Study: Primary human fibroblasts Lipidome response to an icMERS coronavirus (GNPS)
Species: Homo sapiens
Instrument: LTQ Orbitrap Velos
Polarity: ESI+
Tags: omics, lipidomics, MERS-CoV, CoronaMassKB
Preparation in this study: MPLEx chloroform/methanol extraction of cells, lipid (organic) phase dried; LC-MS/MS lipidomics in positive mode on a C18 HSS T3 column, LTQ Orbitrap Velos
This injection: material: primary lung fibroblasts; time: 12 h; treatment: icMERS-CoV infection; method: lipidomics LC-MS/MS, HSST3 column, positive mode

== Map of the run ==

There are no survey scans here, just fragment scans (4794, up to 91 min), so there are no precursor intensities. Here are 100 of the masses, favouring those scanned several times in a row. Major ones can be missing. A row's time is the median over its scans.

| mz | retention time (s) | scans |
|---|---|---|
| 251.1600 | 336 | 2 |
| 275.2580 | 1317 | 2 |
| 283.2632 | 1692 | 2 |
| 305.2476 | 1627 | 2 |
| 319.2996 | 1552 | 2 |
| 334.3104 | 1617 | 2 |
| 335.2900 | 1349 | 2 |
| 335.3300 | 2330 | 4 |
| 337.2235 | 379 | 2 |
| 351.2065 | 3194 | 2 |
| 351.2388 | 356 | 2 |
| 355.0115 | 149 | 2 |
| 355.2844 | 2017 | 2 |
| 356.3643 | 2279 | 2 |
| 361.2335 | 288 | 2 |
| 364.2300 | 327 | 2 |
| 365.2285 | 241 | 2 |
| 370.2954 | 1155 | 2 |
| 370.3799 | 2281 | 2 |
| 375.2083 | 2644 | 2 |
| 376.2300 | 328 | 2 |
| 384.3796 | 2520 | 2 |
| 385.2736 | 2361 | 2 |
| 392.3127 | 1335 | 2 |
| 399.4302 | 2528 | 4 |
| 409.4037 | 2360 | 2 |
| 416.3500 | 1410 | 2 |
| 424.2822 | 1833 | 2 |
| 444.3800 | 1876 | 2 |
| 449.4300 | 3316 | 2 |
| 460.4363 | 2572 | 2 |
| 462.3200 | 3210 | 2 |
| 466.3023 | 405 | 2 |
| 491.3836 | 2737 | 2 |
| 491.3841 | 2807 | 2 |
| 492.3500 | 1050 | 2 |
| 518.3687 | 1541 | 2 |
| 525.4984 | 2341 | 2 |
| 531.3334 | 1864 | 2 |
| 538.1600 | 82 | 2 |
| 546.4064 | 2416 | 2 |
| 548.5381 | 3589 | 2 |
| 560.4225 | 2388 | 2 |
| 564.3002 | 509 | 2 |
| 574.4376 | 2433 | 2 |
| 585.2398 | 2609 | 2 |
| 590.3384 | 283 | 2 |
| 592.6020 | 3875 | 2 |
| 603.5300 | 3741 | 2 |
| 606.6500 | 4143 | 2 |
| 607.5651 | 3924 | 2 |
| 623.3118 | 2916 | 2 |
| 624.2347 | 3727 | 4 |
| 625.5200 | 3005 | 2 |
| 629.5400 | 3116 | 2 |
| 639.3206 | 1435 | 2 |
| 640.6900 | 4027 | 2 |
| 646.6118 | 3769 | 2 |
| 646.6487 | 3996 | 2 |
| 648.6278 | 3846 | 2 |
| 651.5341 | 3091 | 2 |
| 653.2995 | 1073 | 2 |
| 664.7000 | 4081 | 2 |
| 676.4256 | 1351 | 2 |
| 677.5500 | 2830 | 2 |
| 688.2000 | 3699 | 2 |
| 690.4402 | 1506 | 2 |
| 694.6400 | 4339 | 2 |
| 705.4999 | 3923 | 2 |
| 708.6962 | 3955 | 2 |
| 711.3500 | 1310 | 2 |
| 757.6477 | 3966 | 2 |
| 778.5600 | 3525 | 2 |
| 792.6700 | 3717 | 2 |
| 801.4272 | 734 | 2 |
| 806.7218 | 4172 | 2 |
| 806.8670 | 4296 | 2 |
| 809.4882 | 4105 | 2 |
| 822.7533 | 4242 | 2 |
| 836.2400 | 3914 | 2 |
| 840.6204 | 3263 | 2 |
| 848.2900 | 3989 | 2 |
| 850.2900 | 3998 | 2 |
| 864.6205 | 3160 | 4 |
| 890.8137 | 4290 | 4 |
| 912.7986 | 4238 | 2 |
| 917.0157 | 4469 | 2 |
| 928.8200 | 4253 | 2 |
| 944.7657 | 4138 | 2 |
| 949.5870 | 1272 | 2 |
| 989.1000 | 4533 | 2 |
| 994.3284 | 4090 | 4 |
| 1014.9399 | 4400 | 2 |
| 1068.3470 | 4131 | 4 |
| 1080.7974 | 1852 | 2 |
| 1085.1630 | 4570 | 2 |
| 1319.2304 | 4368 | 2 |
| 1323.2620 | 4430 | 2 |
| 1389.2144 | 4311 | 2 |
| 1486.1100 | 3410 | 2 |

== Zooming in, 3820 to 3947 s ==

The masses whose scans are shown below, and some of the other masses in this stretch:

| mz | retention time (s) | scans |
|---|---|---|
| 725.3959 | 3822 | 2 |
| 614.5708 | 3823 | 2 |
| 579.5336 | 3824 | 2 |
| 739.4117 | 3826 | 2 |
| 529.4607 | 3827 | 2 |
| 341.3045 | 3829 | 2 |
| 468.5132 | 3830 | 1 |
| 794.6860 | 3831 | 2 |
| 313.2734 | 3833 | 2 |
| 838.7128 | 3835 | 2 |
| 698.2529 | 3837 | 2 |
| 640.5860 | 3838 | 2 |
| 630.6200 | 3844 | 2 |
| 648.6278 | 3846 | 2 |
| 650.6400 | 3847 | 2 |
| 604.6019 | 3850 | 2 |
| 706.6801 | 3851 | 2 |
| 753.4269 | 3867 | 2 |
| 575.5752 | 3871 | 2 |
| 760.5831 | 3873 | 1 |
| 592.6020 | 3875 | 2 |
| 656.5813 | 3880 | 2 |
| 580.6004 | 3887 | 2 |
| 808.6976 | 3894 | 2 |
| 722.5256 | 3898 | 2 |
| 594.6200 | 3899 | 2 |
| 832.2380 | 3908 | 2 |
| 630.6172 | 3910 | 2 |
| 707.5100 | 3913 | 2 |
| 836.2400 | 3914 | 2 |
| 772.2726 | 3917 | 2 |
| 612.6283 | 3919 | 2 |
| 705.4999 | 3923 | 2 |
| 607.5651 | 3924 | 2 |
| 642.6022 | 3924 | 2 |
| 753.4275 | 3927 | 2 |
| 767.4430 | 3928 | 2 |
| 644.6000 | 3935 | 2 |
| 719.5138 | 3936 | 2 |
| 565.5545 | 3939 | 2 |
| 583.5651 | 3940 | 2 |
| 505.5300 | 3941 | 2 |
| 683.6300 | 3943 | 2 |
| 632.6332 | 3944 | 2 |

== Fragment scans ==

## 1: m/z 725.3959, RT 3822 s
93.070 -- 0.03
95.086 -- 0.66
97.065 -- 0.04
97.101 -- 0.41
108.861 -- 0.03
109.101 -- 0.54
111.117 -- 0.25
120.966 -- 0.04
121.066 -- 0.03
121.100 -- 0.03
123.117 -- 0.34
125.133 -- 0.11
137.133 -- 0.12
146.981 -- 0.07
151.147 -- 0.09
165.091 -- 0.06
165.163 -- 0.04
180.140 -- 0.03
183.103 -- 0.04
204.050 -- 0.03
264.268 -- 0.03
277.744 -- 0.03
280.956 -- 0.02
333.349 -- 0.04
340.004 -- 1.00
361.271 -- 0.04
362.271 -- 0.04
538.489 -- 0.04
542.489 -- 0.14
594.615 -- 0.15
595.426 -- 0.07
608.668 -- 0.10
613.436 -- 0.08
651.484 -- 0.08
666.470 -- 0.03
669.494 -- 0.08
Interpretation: Low-mass fragments fit 137.133 C10H17+, 125.133 C9H17+, 123.117 C9H15+, 111.117 C8H15+, 109.101 C8H13+, 97.101 C7H13+, 95.086 C7H11+.

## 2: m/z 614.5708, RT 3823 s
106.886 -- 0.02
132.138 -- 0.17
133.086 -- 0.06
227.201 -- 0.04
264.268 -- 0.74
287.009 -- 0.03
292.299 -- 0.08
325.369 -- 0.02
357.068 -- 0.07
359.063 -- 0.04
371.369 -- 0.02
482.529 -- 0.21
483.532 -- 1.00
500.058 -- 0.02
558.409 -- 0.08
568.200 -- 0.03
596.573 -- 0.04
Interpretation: Best ion formula, uncertain: C37H76NO5+. A better scan would help confirm this. Confidence 0.73.
Peak formulas, by exact mass: 482.529: C32H68NO+ loss of C5H8O4; 292.299: C20H38N+; 264.268: C18H34N+

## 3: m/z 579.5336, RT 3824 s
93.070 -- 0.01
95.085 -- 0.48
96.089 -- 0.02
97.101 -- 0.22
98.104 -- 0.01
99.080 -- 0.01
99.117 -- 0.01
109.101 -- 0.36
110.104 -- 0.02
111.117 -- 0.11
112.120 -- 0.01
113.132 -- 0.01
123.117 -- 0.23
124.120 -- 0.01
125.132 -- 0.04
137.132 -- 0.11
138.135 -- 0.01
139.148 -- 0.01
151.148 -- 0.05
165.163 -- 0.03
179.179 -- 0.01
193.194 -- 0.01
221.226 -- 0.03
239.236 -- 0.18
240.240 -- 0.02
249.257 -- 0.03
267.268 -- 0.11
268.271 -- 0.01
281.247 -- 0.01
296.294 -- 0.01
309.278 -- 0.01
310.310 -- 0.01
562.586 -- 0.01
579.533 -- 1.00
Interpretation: Best ion formula, uncertain: C37H71O4+.
Peak formulas, by exact mass: 579.533: precursor; 267.268: C18H35O+; 249.257: C18H33+; 239.236: C16H31O+; 221.226: C16H29+; 165.163: C12H21+; 151.148: C11H19+; 137.132: C10H17+; 125.132: C9H17+; 123.117: C9H15+; 111.117: C8H15+; 109.101: C8H13+; 97.101: C7H13+; 95.085: C7H11+

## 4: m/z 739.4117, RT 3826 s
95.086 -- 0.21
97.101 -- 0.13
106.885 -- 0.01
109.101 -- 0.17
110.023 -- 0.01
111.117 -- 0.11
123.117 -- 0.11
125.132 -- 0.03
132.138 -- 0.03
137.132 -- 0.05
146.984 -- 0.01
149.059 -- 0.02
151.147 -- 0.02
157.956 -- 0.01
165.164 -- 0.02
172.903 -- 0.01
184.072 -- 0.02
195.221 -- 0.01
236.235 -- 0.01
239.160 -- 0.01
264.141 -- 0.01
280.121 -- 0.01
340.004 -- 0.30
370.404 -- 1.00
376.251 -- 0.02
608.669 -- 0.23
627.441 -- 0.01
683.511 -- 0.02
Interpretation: Low-mass fragments fit 123.117 C9H15+, 111.117 C8H15+, 109.101 C8H13+, 97.101 C7H13+, 95.086 C7H11+.

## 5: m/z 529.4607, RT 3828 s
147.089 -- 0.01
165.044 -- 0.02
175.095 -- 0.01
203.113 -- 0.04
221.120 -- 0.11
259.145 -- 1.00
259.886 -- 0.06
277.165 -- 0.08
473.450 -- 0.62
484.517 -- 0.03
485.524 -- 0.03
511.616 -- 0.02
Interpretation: The ion is C35H61O3+. A better scan would help confirm this. Some main peaks are unassigned, so the spectrum may be mixed.

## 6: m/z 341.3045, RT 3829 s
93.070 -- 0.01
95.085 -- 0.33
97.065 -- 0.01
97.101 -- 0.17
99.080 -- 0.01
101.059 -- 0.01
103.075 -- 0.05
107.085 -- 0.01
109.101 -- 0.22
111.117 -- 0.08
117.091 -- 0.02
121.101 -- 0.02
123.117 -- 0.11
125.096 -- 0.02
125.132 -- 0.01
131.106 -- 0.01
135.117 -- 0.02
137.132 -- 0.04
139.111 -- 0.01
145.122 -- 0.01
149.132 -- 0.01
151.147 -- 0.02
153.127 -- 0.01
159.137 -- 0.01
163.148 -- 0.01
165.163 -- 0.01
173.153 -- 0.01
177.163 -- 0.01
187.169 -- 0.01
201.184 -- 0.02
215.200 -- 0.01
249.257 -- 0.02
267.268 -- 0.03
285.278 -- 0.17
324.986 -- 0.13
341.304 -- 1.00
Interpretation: Probably MG 18:0, C21H42O4, as [M+H-H2O]+. Confidence 0.82.
Peak formulas, by exact mass: 341.304: precursor; 285.278: C18H37O2+ loss of C3H4O; 267.268: C18H35O+ loss of C3H6O2; 249.257: C18H33+ loss of C3H8O3; 201.184: C12H25O2+ loss of C9H16O; 187.169: C11H23O2+ loss of C10H18O; 151.147: C11H19+ loss of C10H22O3; 139.111: C9H15O+; 137.132: C10H17+; 135.117: C10H15+; 125.096: C8H13O+; 123.117: C9H15+; 121.101: C9H13+; 117.091: C6H13O2+; 111.117: C8H15+; 109.101: C8H13+; 103.075: C5H11O2+; 101.059: C5H9O2+; 97.101: C7H13+; 95.085: C7H11+

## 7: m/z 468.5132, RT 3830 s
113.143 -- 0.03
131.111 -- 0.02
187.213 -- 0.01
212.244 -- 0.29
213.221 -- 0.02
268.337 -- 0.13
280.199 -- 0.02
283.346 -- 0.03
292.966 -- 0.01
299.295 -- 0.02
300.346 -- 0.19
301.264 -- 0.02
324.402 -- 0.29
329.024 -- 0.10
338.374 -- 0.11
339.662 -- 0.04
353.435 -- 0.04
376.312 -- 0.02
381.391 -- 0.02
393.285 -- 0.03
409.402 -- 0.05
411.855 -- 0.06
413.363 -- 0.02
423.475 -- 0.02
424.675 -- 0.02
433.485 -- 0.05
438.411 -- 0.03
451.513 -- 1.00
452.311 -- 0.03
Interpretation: Best ion formula, uncertain: C31H66NO+. Some main peaks are unassigned, so the spectrum may be mixed.

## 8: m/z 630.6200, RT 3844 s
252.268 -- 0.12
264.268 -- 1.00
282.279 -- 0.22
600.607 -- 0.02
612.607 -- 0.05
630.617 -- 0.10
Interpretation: The ion is C42H80NO2+. Confidence 1.00.
Peak formulas, by exact mass: 630.617: precursor; 612.607: C42H78NO+ loss of H2O; 282.279: C18H36NO+; 264.268: C18H34N+; 252.268: C17H34N+

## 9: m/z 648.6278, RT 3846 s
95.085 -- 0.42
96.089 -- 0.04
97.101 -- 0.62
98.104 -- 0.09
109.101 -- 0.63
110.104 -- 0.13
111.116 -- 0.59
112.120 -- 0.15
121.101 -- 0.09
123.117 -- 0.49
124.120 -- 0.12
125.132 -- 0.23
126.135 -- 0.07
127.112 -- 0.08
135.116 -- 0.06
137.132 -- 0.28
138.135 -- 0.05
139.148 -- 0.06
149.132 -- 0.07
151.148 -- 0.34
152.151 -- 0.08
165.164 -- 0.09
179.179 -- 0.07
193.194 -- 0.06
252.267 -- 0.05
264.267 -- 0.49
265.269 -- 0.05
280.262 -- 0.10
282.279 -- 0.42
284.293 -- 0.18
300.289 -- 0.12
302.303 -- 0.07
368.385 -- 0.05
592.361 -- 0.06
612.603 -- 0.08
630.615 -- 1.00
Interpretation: [M+H]+ of Cer 18:1;O2/24:1, C42H81NO3 (rule-based lipid annotation).
Peak formulas, by exact mass: 630.615: C42H80NO2+ loss of H2O; 612.603: C42H78NO+ loss of 2 H2O; 302.303: C18H40NO2+; 300.289: C18H38NO2+; 284.293: C18H38NO+; 282.279: C18H36NO+; 280.262: C18H34NO+; 264.267: C18H34N+; 252.267: C17H34N+; 193.194: C14H25+; 179.179: C13H23+; 165.164: C12H21+; 151.148: C11H19+; 149.132: C11H17+; 139.148: C10H19+; 137.132: C10H17+; 135.116: C10H15+; 127.112: C8H15O+; 125.132: C9H17+; 123.117: C9H15+; 121.101: C9H13+; 111.116: C8H15+; 109.101: C8H13+; 97.101: C7H13+; 95.085: C7H11+

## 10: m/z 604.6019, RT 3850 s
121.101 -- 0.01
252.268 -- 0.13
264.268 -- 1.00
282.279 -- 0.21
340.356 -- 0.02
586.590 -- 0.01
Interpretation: ceramide; Cer 18:1;O2/22:0; C40H79NO3; [M+H-H2O]+. Double-bond positions are not determined.
Peak formulas, by exact mass: 282.279: C18H36NO+; 264.268: C18H34N+; 252.268: C17H34N+

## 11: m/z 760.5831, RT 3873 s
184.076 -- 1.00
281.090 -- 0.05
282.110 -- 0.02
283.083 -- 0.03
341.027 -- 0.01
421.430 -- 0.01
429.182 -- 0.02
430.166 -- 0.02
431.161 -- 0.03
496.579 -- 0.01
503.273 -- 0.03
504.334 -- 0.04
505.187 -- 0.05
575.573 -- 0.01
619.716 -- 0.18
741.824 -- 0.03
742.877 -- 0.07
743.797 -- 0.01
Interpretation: Ion C42H83NO8P+, likely [M+H]+ of C42H82NO8P; structure open. Confidence 1.00. Class: Glycerophospholipids.
Peak formulas, by exact mass: 184.076: C12H10NO+

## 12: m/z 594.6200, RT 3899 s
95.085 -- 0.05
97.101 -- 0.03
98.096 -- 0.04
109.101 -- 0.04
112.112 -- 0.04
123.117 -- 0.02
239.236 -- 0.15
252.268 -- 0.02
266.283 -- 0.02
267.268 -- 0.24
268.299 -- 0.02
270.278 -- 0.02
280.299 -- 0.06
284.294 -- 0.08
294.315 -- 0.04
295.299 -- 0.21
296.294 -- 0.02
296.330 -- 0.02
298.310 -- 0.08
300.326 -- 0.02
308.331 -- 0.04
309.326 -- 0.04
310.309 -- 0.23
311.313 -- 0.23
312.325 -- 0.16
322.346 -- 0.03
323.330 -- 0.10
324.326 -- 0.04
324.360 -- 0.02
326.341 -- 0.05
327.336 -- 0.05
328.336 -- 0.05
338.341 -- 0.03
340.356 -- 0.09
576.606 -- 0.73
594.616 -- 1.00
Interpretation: Ion C39H80NO2+, likely [M+H]+ of C39H79NO2; structure open. Confidence 0.86.
Peak formulas, by exact mass: 594.616: precursor; 576.606: C39H78NO+ loss of H2O; 340.356: C22H46NO+; 326.341: C21H44NO+; 324.326: C21H42NO+; 323.330: C22H43O+; 312.325: C20H42NO+; 310.309: C20H40NO+; 308.331: C21H42N+; 298.310: C19H40NO+; 295.299: C20H39O+; 294.315: C20H40N+; 284.294: C18H38NO+; 280.299: C19H38N+; 267.268: C18H35O+; 239.236: C16H31O+; 112.112: C7H14N+; 109.101: C8H13+; 98.096: C6H12N+; 97.101: C7H13+; 95.085: C7H11+

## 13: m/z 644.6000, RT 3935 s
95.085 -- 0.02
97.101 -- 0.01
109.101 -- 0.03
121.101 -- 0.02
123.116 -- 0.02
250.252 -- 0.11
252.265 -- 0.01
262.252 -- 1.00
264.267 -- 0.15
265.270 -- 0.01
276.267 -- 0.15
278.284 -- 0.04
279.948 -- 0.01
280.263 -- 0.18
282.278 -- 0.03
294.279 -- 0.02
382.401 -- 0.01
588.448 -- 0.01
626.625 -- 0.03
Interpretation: Ranked ion formulas (unconfirmed): C42H78NO3+, score 0.41.

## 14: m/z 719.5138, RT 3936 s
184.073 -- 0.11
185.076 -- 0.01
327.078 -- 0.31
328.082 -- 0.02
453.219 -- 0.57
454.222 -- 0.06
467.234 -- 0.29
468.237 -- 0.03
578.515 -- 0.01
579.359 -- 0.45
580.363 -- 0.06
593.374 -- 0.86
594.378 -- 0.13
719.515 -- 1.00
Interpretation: Ion C46H72O4P+, likely [M+H]+ of C46H71O4P; structure open. Confidence 0.72.
Peak formulas, by exact mass: 719.515: precursor; 593.374: C37H54O4P+ loss of C9H18; 579.359: C36H52O4P+ loss of C10H20; 467.234: C28H36O4P+; 453.219: C27H34O4P+

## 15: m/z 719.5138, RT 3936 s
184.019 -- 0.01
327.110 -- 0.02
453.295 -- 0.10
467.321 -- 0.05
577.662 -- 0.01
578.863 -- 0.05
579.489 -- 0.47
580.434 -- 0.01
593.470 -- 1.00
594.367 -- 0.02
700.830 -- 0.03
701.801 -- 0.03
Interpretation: Best ion formula, uncertain: C46H72O4P+. A better scan would help confirm this. Confidence 0.72.

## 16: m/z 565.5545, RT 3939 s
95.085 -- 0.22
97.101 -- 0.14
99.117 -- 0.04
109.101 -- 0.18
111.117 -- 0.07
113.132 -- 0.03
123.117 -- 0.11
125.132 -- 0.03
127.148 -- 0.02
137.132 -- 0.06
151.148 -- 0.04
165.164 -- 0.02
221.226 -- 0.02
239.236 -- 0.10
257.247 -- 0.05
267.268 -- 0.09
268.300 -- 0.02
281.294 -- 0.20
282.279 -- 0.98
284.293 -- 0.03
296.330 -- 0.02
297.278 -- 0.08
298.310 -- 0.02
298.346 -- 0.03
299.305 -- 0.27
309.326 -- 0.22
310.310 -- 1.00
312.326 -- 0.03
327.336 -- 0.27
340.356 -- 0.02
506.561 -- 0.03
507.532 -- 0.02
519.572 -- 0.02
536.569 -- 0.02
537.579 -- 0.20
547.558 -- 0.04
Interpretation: Low-mass fragments fit 137.132 C10H17+, 123.117 C9H15+, 111.117 C8H15+, 109.101 C8H13+, 97.101 C7H13+, 95.085 C7H11+.

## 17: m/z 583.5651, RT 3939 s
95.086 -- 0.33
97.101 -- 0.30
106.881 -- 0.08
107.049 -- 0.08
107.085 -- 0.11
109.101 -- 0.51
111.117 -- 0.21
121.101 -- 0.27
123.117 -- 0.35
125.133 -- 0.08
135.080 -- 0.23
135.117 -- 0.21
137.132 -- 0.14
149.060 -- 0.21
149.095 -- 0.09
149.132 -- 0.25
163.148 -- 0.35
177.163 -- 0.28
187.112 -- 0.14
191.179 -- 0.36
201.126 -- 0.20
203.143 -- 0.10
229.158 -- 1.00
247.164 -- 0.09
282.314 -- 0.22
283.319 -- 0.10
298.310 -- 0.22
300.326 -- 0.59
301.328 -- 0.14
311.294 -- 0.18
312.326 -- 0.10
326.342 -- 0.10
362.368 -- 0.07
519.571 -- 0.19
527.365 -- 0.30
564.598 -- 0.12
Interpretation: Low-mass fragments fit 163.148 C12H19+, 149.132 C11H17+, 137.132 C10H17+, 135.117 C10H15+, 125.133 C9H17+, 123.117 C9H15+, 121.101 C9H13+, 111.117 C8H15+, 109.101 C8H13+, 107.085 C8H11+, 97.101 C7H13+, 95.086 C7H11+.

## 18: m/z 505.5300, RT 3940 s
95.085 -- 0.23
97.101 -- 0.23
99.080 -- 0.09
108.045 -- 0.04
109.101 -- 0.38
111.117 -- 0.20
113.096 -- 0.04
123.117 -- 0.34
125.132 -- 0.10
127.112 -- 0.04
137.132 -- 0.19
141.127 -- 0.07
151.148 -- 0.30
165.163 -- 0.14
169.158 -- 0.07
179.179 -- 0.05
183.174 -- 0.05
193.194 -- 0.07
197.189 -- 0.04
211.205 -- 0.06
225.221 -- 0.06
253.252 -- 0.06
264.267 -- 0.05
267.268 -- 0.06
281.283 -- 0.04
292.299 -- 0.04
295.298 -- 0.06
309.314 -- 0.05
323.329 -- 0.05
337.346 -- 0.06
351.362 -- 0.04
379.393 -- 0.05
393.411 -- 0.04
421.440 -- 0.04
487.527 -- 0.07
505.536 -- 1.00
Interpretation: Ion C35H69O+, likely [M+H]+ of C35H68O; structure open. Confidence 0.88.
Ranked candidates for C35H68O [M+H]+: pentatriacont-26-en-2-one, CCCCCCCCC=CCCCCCCCCCCCCCCCCCCCCCCCC(C)=O, p=0.07; pentatriacont-9-en-18-one, CCCCCCCCC=CCCCCCCCC(=O)CCCCCCCCCCCCCCCCC, p=0.06; other, p=0.87
Peak formulas, by exact mass: 505.536: precursor; 421.440: C29H57O+ loss of C6H12; 393.411: C27H53O+ loss of C8H16; 379.393: C26H51O+ loss of C9H18; 351.362: C24H47O+ loss of C11H22; 337.346: C23H45O+ loss of C12H24; 323.329: C22H43O+ loss of C13H26; 309.314: C21H41O+ loss of C14H28; 295.298: C20H39O+; 281.283: C19H37O+; 267.268: C18H35O+; 253.252: C17H33O+; 225.221: C15H29O+; 211.205: C14H27O+; 197.189: C13H25O+; 193.194: C14H25+; 183.174: C12H23O+; 179.179: C13H23+; 169.158: C11H21O+; 165.163: C12H21+; 151.148: C11H19+; 141.127: C9H17O+; 137.132: C10H17+; 127.112: C8H15O+; 125.132: C9H17+; 123.117: C9H15+; 113.096: C7H13O+; 111.117: C8H15+; 109.101: C8H13+; 99.080: C6H11O+; 97.101: C7H13+; 95.085: C7H11+

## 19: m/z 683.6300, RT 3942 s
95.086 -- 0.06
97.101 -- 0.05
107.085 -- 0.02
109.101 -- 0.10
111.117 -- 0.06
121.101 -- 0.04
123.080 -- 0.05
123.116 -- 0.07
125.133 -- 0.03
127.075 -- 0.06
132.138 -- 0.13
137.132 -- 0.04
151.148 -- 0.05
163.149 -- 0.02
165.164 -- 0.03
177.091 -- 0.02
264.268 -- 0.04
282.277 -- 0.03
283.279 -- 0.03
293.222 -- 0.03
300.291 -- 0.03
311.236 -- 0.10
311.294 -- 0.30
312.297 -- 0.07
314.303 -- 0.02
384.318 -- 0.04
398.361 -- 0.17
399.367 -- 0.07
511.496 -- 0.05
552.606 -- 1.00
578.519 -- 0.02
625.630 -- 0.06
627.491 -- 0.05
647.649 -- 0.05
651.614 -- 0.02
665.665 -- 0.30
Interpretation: Low-mass fragments fit 132.138 C7H18NO+, 123.116 C9H15+, 111.117 C8H15+, 109.101 C8H13+, 97.101 C7H13+, 95.086 C7H11+. Ranked ion formulas (unconfirmed): C41H83N2O5+, score 0.11.

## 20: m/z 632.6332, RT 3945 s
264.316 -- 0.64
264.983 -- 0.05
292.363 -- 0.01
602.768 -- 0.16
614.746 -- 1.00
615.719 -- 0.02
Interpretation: The ion is C42H82NO2+. A better scan would help confirm this. Some main peaks are unassigned, so the spectrum may be mixed.

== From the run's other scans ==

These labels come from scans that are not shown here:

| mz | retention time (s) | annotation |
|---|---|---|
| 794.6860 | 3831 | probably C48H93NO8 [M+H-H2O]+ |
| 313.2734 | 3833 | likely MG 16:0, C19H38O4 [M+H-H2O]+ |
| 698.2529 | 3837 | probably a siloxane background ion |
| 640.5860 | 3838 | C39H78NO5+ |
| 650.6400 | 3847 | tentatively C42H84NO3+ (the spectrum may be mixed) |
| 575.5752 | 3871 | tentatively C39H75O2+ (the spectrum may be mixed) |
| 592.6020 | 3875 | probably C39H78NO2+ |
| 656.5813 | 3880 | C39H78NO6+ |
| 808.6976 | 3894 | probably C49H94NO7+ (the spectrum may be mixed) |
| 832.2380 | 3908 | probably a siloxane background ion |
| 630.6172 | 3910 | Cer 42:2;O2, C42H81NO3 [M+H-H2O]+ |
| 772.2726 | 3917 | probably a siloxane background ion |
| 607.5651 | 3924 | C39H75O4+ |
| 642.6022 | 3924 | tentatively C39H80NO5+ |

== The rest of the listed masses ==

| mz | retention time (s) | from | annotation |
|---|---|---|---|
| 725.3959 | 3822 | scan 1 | unknown |
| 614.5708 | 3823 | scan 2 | tentatively C37H76NO5+ |
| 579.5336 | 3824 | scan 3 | tentatively C37H71O4+ |
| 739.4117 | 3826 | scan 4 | unknown |
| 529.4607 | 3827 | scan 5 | probably C35H61O3+ (the spectrum may be mixed) |
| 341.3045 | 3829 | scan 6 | likely MG 18:0, C21H42O4 [M+H-H2O]+ |
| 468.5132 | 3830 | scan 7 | tentatively C31H66NO+ (the spectrum may be mixed) |
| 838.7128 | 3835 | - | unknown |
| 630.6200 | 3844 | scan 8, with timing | probably [M+H-H2O]+ of the molecule that gives 648.6278 (Cer 18:1;O2/24:1) |
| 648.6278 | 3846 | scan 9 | Cer 18:1;O2/24:1, C42H81NO3 [M+H]+ |
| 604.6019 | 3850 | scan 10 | Cer 18:1;O2/22:0, C40H79NO3 [M+H-H2O]+ |
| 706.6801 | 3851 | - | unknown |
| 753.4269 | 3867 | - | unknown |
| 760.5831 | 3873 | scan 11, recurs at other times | probably C42H82NO8P [M+H]+ (perhaps background, or a peak's tail) |
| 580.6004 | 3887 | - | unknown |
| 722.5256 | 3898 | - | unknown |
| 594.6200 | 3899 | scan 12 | probably C39H79NO2 [M+H]+ |
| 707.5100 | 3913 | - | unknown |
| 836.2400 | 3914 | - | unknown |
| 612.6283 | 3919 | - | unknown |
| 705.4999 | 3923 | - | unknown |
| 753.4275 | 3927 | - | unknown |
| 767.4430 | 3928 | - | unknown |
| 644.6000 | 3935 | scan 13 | unknown |
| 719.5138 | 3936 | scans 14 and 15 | probably C46H71O4P [M+H]+ |
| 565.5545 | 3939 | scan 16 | unknown |
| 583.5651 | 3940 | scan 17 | unknown |
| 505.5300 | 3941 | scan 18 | probably C35H68O [M+H]+ |
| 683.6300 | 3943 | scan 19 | unknown |
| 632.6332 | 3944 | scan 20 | probably C42H82NO2+ (the spectrum may be mixed) |

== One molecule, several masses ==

- At 3846 s, 2 masses probably come from one molecule, Cer 18:1;O2/24:1 (C42H81NO3): 648.6278 [M+H]+ and 630.6200 [M+H-H2O]+.